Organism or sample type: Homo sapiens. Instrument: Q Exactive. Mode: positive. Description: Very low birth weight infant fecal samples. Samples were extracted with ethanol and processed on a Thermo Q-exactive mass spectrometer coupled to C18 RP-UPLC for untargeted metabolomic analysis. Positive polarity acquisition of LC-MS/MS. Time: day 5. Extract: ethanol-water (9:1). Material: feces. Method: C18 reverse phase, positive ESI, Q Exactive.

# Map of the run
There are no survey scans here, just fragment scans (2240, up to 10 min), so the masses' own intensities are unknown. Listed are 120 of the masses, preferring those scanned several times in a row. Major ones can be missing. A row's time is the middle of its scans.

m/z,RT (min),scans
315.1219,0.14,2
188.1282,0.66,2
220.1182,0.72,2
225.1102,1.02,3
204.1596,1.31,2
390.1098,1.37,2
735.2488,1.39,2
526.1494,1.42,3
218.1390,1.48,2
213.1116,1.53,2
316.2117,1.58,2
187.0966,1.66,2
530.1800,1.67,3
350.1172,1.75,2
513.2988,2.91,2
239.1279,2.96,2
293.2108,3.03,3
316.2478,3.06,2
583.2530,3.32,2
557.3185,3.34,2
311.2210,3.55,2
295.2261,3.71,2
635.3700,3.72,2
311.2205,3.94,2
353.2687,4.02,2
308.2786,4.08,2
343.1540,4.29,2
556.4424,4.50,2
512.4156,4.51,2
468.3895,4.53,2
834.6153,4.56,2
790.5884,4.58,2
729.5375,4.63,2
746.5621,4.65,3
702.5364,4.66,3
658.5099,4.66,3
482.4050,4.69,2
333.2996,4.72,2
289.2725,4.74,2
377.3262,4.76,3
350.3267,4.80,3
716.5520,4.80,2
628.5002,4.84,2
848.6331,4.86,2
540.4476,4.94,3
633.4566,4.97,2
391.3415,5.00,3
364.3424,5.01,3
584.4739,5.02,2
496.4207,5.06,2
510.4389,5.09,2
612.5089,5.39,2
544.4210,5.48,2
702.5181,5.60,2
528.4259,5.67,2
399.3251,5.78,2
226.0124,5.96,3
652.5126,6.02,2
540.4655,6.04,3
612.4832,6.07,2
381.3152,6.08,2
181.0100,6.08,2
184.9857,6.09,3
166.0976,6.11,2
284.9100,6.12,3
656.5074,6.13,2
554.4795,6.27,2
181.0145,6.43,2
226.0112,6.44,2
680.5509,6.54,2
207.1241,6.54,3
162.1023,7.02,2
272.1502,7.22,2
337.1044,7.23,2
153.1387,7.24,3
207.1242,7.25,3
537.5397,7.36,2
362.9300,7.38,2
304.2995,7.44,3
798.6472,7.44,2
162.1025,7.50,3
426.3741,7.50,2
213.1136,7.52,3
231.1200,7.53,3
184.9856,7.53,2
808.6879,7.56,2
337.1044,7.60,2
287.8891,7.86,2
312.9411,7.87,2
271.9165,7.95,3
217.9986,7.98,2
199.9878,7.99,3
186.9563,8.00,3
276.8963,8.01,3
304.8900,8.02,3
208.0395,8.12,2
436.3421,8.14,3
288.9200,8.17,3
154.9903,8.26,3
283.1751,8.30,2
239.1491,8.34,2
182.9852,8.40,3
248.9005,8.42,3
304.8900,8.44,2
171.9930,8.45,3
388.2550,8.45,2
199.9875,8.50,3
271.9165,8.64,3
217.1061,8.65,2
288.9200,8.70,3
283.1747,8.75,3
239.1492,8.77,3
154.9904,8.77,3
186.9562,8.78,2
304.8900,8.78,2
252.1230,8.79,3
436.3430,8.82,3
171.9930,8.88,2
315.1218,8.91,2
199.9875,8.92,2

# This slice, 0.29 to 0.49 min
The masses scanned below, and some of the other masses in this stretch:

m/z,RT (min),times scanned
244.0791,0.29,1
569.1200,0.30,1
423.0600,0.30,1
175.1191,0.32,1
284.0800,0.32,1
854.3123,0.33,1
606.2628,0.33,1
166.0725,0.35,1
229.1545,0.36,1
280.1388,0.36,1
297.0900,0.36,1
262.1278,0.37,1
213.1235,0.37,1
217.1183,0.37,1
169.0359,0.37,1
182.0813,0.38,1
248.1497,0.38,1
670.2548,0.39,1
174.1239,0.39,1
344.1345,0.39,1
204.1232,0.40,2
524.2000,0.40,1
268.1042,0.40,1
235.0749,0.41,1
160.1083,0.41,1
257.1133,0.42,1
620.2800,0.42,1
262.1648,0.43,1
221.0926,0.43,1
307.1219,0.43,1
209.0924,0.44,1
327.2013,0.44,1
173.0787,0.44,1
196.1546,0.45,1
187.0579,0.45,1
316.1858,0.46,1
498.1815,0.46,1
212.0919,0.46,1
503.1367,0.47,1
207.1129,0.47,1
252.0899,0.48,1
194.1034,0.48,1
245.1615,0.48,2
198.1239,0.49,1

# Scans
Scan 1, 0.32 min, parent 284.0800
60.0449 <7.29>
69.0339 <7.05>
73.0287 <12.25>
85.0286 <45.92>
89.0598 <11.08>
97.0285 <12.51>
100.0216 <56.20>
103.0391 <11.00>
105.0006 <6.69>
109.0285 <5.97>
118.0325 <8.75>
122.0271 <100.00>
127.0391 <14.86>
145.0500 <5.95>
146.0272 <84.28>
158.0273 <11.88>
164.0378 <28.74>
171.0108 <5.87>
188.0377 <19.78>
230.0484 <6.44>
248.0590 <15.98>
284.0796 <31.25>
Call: Likely formula C9H17NO7S ([M+H]+, ion C9H18NO7S+).
Chance of each structure for C9H17NO7S [M+H]+: O=C(O)C1CSC(C(O)C(O)C(O)C(O)CO)N1: 16%; O=C(O)C(CS)NC1OC(CO)C(O)C(O)C1O: 4%; O=CC(NC(CS)C(=O)O)C(O)C(O)C(O)CO: 4%; other: 76%
Peak assignments: 60.0449 = C2H6NO+; 69.0339 = C4H5O+; 73.0287 = C3H5O2+; 85.0286 = C4H5O2+; 89.0598 = C4H9O2+; 97.0285 = C5H5O2+; 100.0216 = C4H6NS+; 103.0391 = C4H7O3+; 105.0006 = C3H5O2S+; 109.0285 = C6H5O2+; 118.0325 = C4H8NOS+; 122.0271 = C3H8NO2S+; 127.0391 = C6H7O3+; 145.0500 = C6H9O4+; 146.0272 = C5H8NO2S+; 158.0273 = C6H8NO2S+; 164.0378 = C5H10NO3S+; 171.0108 = C7H7O3S+; 188.0377 = C7H10NO3S+; 230.0484 = C9H12NO4S+ loss of 3 H2O; 248.0590 = C9H14NO5S+ loss of 2 H2O; 284.0796 = C9H18NO7S+ (precursor)

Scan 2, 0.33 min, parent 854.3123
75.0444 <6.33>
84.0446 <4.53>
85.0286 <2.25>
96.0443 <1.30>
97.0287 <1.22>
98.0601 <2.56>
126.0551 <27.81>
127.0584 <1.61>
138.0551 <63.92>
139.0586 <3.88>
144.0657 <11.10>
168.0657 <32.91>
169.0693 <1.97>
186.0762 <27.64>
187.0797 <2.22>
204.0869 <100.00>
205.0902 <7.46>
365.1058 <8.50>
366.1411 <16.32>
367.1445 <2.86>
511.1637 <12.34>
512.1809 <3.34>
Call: Likely formula C32H55NO25 ([M+H]+, ion C32H56NO25+).
Chance of each structure for C32H55NO25 [M+H]+: CC(=O)NC1C(OC2C(O)C(CO)OC(OC3C(CO)OC(O)C(O)C3O)C2O)OC(CO)C(OC2OC(C)C(O)C(O)C2O)C1OC1OC(CO)C(O)C(O)C1O: 5%; Glycan LNFP III, CC(=O)NC1C(OC2C(O)C(CO)OC(OC3C(CO)OC(O)C(O)C3O)C2O)OC(CO)C(OC2OC(CO)C(O)C(O)C2O)C1OC1OC(C)C(O)C(O)C1O: 5%; CC(=O)NC1C(OC2C(CO)OC(OC3C(CO)OC(O)C(O)C3O)C(O)C2O)OC(CO)C(OC2OC(CO)C(O)C(O)C2O)C1OC1OC(C)C(O)C(O)C1O: 4%; Lacto-N-fucopentaose-2, CC(=O)NC1C(OC2C(O)C(CO)OC(OC(C(O)CO)C(O)C(O)C=O)C2O)OC(CO)C(OC2OC(C)C(O)C(O)C2O)C1OC1OC(CO)C(O)C(O)C1O: 4%; other: 82%
Peak assignments: 75.0444 = C3H7O2+; 84.0446 = C4H6NO+; 126.0551 = C6H8NO2+; 138.0551 = C7H8NO2+; 144.0657 = C6H10NO3+; 168.0657 = C8H10NO3+; 186.0762 = C8H12NO4+; 204.0869 = C8H14NO5+; 366.1411 = C14H24NO10+; 511.1637 = C20H31O15+

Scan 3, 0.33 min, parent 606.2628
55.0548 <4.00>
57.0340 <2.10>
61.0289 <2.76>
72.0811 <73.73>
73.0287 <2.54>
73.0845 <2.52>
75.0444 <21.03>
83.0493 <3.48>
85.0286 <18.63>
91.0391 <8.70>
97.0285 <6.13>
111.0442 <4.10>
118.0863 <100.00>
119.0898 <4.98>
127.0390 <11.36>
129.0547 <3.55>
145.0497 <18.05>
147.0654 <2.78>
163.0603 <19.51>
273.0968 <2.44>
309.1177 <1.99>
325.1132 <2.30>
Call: Ion formula probably C23H44NO17+.
Peak assignments: 72.0811 = C4H10N+; 75.0444 = C3H7O2+; 85.0286 = C4H5O2+; 91.0391 = C3H7O3+; 97.0285 = C5H5O2+; 111.0442 = C6H7O2+; 118.0863 = C5H12NO2+; 127.0390 = C6H7O3+; 145.0497 = C6H9O4+; 163.0603 = C6H11O5+

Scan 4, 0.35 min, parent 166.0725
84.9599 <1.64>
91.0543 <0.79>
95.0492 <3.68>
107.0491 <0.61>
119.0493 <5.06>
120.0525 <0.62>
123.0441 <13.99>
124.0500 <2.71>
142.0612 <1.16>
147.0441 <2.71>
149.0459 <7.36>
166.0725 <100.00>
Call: Ion formula probably C6H8N5O+.

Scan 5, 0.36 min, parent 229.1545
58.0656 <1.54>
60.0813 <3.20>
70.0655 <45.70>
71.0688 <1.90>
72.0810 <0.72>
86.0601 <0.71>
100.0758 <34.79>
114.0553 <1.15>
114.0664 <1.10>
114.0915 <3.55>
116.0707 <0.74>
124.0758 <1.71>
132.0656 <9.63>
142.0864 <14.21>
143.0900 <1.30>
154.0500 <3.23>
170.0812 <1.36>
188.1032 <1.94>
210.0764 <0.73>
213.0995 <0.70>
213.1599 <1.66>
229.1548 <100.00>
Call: Tentatively Tmap, CC(C(=O)N1CCCC1C(=O)[O-])[N+](C)(C)C (C11H21N2O3, [M]+).
Chance of each structure for C11H20N2O3 [M]+: Tmap, CC(C(=O)N1CCCC1C(=O)[O-])[N+](C)(C)C: 64%; other: 36%
Peak assignments: 60.0813 = C3H10N+; 70.0655 = C4H8N+; 100.0758 = C5H10NO+; 114.0915 = C6H12NO+; 132.0656 = C5H10NO3+ loss of C6H11N; 142.0864 = C7H12NO2+ loss of C4H9NO; 229.1548 = C11H21N2O3+ (precursor)

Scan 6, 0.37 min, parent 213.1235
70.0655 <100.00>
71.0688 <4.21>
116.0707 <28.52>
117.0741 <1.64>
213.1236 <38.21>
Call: Likely Pro-Pro, O=C(O)C1CCCN1C(=O)C1CCCN1 or a close isomer (C10H16N2O3, [M+H]+).
Peak assignments: 70.0655 = C4H8N+; 116.0707 = C5H10NO2+ loss of C5H7NO; 213.1236 = C10H17N2O3+ (precursor)

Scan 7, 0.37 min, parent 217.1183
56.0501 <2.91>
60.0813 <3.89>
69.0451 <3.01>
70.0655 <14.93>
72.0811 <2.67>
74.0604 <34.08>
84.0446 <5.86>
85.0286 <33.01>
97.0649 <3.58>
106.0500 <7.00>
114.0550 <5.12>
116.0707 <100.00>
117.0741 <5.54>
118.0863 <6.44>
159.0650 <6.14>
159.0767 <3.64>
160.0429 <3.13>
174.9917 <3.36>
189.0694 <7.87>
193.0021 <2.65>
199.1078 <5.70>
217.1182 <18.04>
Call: C9H16N2O4, [M+H]+: H-thr-pro-oh or an isomer (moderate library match). CC(O)C(N)C(=O)N1CCCC1C(=O)O.
Peak assignments: 56.0501 = C3H6N+; 70.0655 = C4H8N+; 72.0811 = C4H10N+; 74.0604 = C3H8NO+; 84.0446 = C4H6NO+; 114.0550 = C5H8NO2+; 116.0707 = C5H10NO2+; 159.0767 = C6H11N2O3+ loss of C3H6O; 199.1078 = C9H15N2O3+ loss of H2O; 217.1182 = C9H17N2O4+ (precursor)

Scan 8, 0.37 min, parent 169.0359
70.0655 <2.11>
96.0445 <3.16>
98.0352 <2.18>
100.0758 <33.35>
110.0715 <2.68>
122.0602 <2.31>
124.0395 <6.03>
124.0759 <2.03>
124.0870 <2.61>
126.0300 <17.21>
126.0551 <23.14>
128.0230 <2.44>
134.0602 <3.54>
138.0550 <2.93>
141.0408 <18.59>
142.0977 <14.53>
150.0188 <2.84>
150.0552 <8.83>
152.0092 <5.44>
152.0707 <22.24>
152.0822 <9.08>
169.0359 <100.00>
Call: Composition C5H5N4O3+; not identified further.

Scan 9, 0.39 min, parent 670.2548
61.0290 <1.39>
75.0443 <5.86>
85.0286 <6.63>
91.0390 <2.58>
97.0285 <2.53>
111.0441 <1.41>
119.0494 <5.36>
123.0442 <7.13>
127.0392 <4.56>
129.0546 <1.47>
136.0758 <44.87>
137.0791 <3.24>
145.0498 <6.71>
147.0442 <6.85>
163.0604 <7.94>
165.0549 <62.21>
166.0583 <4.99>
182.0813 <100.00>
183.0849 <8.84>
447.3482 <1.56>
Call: Composition C27H44NO18+; not identified further.
Peak assignments: 75.0443 = C3H7O2+; 85.0286 = C4H5O2+; 119.0494 = C8H7O+; 123.0442 = C7H7O2+; 127.0392 = C6H7O3+; 136.0758 = C8H10NO+; 145.0498 = C6H9O4+; 147.0442 = C9H7O2+; 163.0604 = C6H11O5+; 165.0549 = C9H9O3+; 182.0813 = C9H12NO3+

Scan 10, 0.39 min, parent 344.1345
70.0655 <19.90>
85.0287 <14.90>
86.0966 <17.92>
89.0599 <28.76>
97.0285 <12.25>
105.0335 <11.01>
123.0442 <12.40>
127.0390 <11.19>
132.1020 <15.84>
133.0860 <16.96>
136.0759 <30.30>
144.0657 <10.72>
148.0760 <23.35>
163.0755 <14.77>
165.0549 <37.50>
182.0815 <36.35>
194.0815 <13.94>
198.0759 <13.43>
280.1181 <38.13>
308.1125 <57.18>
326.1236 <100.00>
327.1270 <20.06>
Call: Likely N-Fructosyl tyrosine, O=C(O)C(Cc1ccc(O)cc1)NCC1(O)OC(CO)C(O)C1O or a close isomer (C15H21NO8, [M+H]+). Likely class: Carboxylic acids and derivatives.
Chance of each structure for C15H21NO8 [M+H]+: N-Fructosyl tyrosine, O=C(O)C(Cc1ccc(O)cc1)NCC1(O)OC(CO)C(O)C1O: 32%; N-(1-deoxy-fructopyranos-1-yl)-tyrosine betaine, O=C(O)C(Cc1ccc(O)cc1)NCC1(O)OCC(O)C(O)C1O: 17%; O=C(O)C(Cc1ccc(O)cc1)NCC(=O)C(O)C(O)C(O)CO: 8%; NC(Cc1ccc(O)cc1)C(=O)OCC1OC(O)(CO)C(O)C1O: 4%; O=C(O)C(Cc1ccc(O)cc1)NC1(CO)OC(CO)C(O)C1O: 3%; other: 36%
Peak assignments: 70.0655 = C4H8N+; 85.0287 = C4H5O2+; 86.0966 = C5H12N+; 89.0599 = C4H9O2+; 97.0285 = C5H5O2+; 105.0335 = C7H5O+; 123.0442 = C7H7O2+; 127.0390 = C6H7O3+; 132.1020 = C6H14NO2+; 133.0860 = C6H13O3+; 136.0759 = C8H10NO+; 144.0657 = C6H10NO3+; 148.0760 = C9H10NO+; 163.0755 = C10H11O2+; 165.0549 = C9H9O3+; 182.0815 = C9H12NO3+; 194.0815 = C10H12NO3+; 198.0759 = C9H12NO4+; 280.1181 = C14H18NO5+ loss of CH2O2 + H2O; 308.1125 = C15H18NO6+ loss of 2 H2O; 326.1236 = C15H20NO7+ loss of H2O

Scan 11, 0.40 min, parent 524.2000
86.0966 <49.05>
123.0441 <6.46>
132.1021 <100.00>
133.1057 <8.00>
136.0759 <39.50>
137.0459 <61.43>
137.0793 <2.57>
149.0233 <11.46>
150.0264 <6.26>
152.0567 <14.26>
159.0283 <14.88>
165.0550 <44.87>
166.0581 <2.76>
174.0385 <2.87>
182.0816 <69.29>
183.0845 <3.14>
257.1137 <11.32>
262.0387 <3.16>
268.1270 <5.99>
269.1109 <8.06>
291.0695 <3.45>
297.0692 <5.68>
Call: By mass alone: 137.0459 C5H5N4O+, 136.0759 C8H10NO+, 132.1021 C6H14NO2+, 123.0441 C7H7O2+, 86.0966 C5H12N+. No formula scored well. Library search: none.

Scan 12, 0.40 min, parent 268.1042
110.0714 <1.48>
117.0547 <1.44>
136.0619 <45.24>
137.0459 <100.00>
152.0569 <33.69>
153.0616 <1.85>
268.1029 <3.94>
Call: Likely formula C10H13N5O4 ([M+H]+, ion C10H14N5O4+). Likely class: Purine nucleosides.
Chance of each structure for C10H13N5O4 [M+H]+: 2'-Deoxyguanosine, N=c1nc(O)c2ncn(C3CC(O)C(CO)O3)c2[nH]1: 14%; other: 86%
Peak assignments: 136.0619 = C5H6N5+; 137.0459 = C5H5N4O+; 152.0569 = C5H6N5O+; 268.1029 = C10H14N5O4+ (precursor)

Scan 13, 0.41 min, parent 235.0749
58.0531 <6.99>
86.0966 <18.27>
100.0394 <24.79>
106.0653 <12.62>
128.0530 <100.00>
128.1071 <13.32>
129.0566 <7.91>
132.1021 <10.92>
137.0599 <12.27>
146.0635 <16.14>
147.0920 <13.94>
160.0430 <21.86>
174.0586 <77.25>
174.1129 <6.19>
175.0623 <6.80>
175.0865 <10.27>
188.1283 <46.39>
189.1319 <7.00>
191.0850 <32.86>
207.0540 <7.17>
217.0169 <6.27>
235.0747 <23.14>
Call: Likely formula C8H14N2O4S ([M+H]+, ion C8H15N2O4S+).
Chance of each structure for C8H14N2O4S [M+H]+: CC1(C)SC(C(N)C(=O)O)NC1C(=O)O: 15%; other: 85%
Peak assignments: 86.0966 = C5H12N+; 100.0394 = C4H6NO2+; 106.0653 = C7H8N+; 128.0530 = C6H10NS+; 128.1071 = C7H14NO+; 132.1021 = C6H14NO2+; 137.0599 = C8H9O2+; 146.0635 = C6H12NOS+ loss of C2H3NO3; 160.0430 = C6H10NO2S+ loss of C2H5NO2; 174.0586 = C7H12NO2S+ loss of CH3NO2; 191.0850 = C7H15N2O2S+ loss of CO2; 235.0747 = C8H15N2O4S+ (precursor)

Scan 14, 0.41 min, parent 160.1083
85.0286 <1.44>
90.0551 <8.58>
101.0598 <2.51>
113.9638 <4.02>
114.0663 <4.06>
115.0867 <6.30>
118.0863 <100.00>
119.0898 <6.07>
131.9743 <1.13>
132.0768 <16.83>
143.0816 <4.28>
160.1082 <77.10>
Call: Ion formula probably C6H14N3O2+. A better scan would help confirm this.
Peak assignments: 90.0551 = C3H8NO2+ loss of C3H6N2; 114.0663 = C4H8N3O+ loss of C2H6O; 115.0867 = C5H11N2O+ loss of CH3NO; 118.0863 = C5H12NO2+ loss of CH2N2; 132.0768 = C4H10N3O2+ loss of C2H4; 143.0816 = C6H11N2O2+ loss of NH3; 160.1082 = C6H14N3O2+ (precursor)

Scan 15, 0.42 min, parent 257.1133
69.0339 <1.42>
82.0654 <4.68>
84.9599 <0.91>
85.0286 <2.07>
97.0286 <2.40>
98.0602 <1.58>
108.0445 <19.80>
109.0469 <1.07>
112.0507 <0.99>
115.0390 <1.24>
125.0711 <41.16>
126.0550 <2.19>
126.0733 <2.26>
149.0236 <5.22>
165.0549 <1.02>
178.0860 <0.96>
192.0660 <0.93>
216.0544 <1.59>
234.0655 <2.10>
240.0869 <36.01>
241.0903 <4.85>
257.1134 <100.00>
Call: Tentatively 1-(beta-Ribofuranosyl)-1,4-dihydronicotinamide, NC(=O)C1=CN(C2OC(CO)C(O)C2O)C=CC1 (C11H16N2O5, [M+H]+).
Chance of each structure for C11H16N2O5 [M+H]+: 1-(beta-Ribofuranosyl)-1,4-dihydronicotinamide, NC(=O)C1=CN(C2OC(CO)C(O)C2O)C=CC1: 57%; NC(=O)C1=CN(C2(O)COC(CO)C2O)C=CC1: 3%; other: 40%
Peak assignments: 82.0654 = C5H8N+; 85.0286 = C4H5O2+; 97.0286 = C5H5O2+; 108.0445 = C6H6NO+; 125.0711 = C6H9N2O+; 126.0550 = C6H8NO2+; 149.0236 = C8H5O3+; 240.0869 = C11H14NO5+ loss of NH3; 257.1134 = C11H17N2O5+ (precursor)

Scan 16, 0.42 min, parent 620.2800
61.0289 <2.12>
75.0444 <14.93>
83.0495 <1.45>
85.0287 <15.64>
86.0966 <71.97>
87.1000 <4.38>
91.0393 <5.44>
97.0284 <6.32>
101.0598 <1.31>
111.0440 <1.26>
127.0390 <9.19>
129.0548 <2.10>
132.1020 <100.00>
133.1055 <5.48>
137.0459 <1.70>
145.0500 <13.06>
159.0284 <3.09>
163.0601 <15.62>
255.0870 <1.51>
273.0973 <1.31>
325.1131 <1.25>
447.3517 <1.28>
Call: By mass alone: 132.1020 C6H14NO2+, 127.0390 C6H7O3+, 97.0284 C5H5O2+, 91.0393 C3H7O3+, 86.0966 C5H12N+, 85.0287 C4H5O2+, 75.0444 C3H7O2+. No formula scored well. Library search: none.

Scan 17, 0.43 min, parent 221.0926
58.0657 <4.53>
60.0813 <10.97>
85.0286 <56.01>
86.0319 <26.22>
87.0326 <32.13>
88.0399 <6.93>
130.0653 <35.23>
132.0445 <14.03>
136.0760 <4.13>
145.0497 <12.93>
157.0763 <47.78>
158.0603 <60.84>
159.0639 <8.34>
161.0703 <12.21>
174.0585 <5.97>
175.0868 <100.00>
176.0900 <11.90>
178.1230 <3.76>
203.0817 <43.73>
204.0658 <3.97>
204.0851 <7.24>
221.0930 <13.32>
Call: Likely formula C11H12N2O3 ([M+H]+, ion C11H13N2O3+).
Chance of each structure for C11H12N2O3 [M+H]+: Oxindolylalanine, NC(CC1C(=O)Nc2ccccc21)C(=O)O: 33%; O=C(O)C1CC2(O)c3ccccc3NC2N1: 12%; O=CC1CC2(O)c3ccccc3NC2(O)N1: 5%; other: 50%
Peak assignments: 58.0657 = C3H8N+; 85.0286 = C4H5O2+; 88.0399 = C3H6NO2+; 130.0653 = C9H8N+ loss of C2H5NO3; 132.0445 = C8H6NO+ loss of C3H7NO2; 136.0760 = C8H10NO+ loss of C3H3NO2; 157.0763 = C10H9N2+ loss of CH2O2 + H2O; 158.0603 = C10H8NO+ loss of CH5NO2; 161.0703 = C9H9N2O+ loss of C2H4O2; 175.0868 = C10H11N2O+ loss of CH2O2; 203.0817 = C11H11N2O2+ loss of H2O; 221.0930 = C11H13N2O3+ (precursor)

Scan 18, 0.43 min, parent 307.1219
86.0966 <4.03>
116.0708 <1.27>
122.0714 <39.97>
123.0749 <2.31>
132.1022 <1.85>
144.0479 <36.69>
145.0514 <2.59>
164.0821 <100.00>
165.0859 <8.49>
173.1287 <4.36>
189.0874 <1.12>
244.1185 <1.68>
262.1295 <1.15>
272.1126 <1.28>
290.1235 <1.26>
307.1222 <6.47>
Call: Likely formula C14H19N4O2S ([M]+, ion C14H19N4O2S+).
Chance of each structure for C14H19N4O2S [M]+: CC(=O)Nc1nc(C)ncc1C[n+]1csc(CCO)c1C (in silico): 20%; CC(=O)OCCc1sc[n+](Cc2cnc(C)nc2N)c1C: 9%; CC(=O)Nc1ccc(C[n+]2csc(CCO)c2C)c(N)n1: 3%; other: 68%
Peak assignments: 86.0966 = C5H12N+; 122.0714 = C6H8N3+; 144.0479 = C6H10NOS+; 164.0821 = C8H10N3O+; 307.1222 = C14H19N4O2S+ (precursor)

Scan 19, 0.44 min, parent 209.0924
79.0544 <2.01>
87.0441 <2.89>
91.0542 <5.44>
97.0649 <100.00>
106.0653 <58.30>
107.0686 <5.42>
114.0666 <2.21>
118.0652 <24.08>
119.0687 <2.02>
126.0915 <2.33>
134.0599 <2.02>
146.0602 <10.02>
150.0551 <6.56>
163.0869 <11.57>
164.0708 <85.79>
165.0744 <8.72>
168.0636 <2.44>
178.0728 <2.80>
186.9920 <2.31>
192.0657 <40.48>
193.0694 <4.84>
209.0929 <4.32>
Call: Tentatively 2-[[(2S)-2-amino-2-phenylacetyl]amino]acetic acid, NC(C(=O)NCC(=O)O)c1ccccc1 or a related isomer (C10H12N2O3, [M+H]+).
Peak assignments: 91.0542 = C7H7+; 97.0649 = C6H9O+; 106.0653 = C7H8N+; 118.0652 = C8H8N+ loss of C2H5NO3; 146.0602 = C9H8NO+ loss of CH5NO2; 150.0551 = C8H8NO2+ loss of C2H5NO; 163.0869 = C9H11N2O+ loss of CH2O2; 164.0708 = C9H10NO2+ loss of CH3NO; 192.0657 = C10H10NO3+ loss of NH3; 209.0929 = C10H13N2O3+ (precursor)

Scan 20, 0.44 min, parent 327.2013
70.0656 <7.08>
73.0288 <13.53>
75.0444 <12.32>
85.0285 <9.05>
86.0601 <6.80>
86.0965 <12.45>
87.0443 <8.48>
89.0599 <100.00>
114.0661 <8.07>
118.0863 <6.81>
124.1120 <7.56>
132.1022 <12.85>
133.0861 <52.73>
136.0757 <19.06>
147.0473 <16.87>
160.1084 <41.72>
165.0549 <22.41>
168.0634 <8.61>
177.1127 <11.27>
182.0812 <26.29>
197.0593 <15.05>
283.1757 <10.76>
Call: By mass alone: 133.0861 C6H13O3+, 132.1022 C6H14NO2+, 124.1120 C8H14N+, 118.0863 C5H12NO2+, 114.0661 C4H8N3O+, 89.0599 C4H9O2+, 87.0443 C4H7O2+, 86.0965 C5H12N+, 86.0601 C4H8NO+, 85.0285 C4H5O2+, 75.0444 C3H7O2+, 73.0288 C3H5O2+, 70.0656 C4H8N+. No formula scored well. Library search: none.

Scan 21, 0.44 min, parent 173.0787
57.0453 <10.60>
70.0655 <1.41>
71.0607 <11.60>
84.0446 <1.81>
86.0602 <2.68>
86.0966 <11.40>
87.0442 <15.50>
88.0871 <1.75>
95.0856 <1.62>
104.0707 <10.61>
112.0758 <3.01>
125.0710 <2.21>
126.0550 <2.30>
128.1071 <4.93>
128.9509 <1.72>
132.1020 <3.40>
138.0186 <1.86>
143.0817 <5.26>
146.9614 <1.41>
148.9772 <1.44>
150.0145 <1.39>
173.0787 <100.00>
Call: The ion at 87.0442 would be the monomer if this is a proton-bound dimer. By mass alone: 143.0817 C6H11N2O2+, 126.0550 C6H8NO2+, 125.0710 C6H9N2O+, 104.0707 C4H10NO2+, 71.0607 C3H7N2+, 70.0655 C4H8N+, 57.0453 C2H5N2+. No formula scored well. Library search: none.

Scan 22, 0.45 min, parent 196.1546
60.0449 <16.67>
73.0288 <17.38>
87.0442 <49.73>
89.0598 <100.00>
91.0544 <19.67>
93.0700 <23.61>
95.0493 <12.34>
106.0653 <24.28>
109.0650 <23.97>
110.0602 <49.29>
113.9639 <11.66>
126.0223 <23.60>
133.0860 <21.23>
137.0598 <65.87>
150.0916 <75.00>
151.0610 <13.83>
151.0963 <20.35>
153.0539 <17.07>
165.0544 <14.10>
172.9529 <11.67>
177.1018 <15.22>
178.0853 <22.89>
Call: Composition C8H22NO4+; not identified further. A better scan would help confirm this.

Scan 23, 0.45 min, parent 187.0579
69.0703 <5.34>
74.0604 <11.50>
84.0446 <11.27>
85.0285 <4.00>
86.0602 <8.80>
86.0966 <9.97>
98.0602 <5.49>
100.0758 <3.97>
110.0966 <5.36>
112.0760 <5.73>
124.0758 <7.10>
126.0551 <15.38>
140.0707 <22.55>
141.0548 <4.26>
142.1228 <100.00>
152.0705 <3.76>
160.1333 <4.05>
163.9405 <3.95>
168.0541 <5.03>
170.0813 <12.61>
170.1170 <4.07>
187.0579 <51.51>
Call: Ion formula probably C6H12NaO5+. The call may need more than this one scan. Much of the strong signal is not assigned to this ion.

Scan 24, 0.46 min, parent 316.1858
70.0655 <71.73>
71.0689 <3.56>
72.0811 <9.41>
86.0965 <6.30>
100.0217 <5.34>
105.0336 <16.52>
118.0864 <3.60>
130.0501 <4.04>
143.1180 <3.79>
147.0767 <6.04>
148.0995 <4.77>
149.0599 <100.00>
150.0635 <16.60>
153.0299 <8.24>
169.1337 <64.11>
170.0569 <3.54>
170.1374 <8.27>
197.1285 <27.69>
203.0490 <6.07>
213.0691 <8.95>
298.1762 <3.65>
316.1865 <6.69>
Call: Ion formula probably C14H26N3O5+.
Chance of each structure for C14H25N3O5 [M+H]+: Val-Pro-Thr, CC(C)C(N)C(=O)N1CCCC1C(=O)NC(C(=O)O)C(C)O: 20%; Pro-Val-Thr, CC(C)C(NC(=O)C1CCCN1)C(=O)NC(C(=O)O)C(C)O: 9%; other: 71%
Peak assignments: 70.0655 = C4H8N+; 72.0811 = C4H10N+; 86.0965 = C5H12N+; 105.0336 = C7H5O+; 130.0501 = C5H8NO3+; 147.0767 = C5H11N2O3+; 149.0599 = C9H9O2+; 153.0299 = C6H5N2O3+; 169.1337 = C9H17N2O+; 197.1285 = C10H17N2O2+; 316.1865 = C14H26N3O5+ (precursor)

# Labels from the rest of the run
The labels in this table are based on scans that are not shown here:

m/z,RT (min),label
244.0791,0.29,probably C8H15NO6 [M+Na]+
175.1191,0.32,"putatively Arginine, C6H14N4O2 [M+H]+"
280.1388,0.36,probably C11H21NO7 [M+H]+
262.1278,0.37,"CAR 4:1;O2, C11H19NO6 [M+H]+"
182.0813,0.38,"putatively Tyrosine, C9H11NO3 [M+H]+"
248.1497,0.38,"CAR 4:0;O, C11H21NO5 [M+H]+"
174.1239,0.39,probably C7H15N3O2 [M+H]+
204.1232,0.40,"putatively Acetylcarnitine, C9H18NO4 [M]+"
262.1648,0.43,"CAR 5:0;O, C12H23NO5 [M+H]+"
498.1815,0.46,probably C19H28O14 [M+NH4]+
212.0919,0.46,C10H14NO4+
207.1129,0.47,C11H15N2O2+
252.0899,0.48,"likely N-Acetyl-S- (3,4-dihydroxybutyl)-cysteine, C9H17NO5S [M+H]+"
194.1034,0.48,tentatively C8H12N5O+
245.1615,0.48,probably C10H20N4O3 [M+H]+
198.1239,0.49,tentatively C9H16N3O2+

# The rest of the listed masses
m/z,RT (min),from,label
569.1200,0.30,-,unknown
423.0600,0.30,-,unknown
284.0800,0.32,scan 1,probably C9H17NO7S [M+H]+
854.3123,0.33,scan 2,probably C32H55NO25 [M+H]+
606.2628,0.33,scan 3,tentatively C23H44NO17+
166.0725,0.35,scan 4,tentatively C6H8N5O+
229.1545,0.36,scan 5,"tentatively Tmap, C11H21N2O3 [M]+"
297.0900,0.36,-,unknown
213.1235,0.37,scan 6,"likely Pro-Pro or an isomer, C10H16N2O3 [M+H]+"
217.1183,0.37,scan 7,"tentatively H-thr-pro-oh or an isomer, C9H16N2O4 [M+H]+"
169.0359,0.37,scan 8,probably C5H5N4O3+
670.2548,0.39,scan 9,C27H44NO18+
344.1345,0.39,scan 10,"likely N-Fructosyl tyrosine or an isomer, C15H21NO8 [M+H]+"
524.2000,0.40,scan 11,unknown
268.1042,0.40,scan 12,probably C10H13N5O4 [M+H]+
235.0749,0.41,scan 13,probably C8H14N2O4S [M+H]+
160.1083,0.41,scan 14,tentatively C6H14N3O2+
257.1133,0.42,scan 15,"tentatively 1-(beta-Ribofuranosyl)-1,4-dihydronicotinamide, C11H16N2O5 [M+H]+"
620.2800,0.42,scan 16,unknown
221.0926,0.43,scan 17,probably C11H12N2O3 [M+H]+
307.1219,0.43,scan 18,probably C14H19N4O2S [M]+
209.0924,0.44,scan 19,"tentatively 2-[[(2S)-2-amino-2-phenylacetyl]amino]acetic acid or an isomer, C10H12N2O3 [M+H]+"
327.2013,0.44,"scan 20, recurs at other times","unknown (perhaps background, or a peak's tail)"
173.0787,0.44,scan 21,unknown
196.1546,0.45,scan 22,probably C8H22NO4+
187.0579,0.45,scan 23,tentatively C6H12NaO5+ (the spectrum may be mixed)
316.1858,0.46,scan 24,tentatively C14H26N3O5+
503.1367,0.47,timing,probably [M+Na]+ of the molecule that gives 498.1815 (C19H28O14)

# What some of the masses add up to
- At 0.46 min, 2 masses probably come from one molecule, C19H28O14: 498.1815 [M+NH4]+ and 503.1367 [M+Na]+.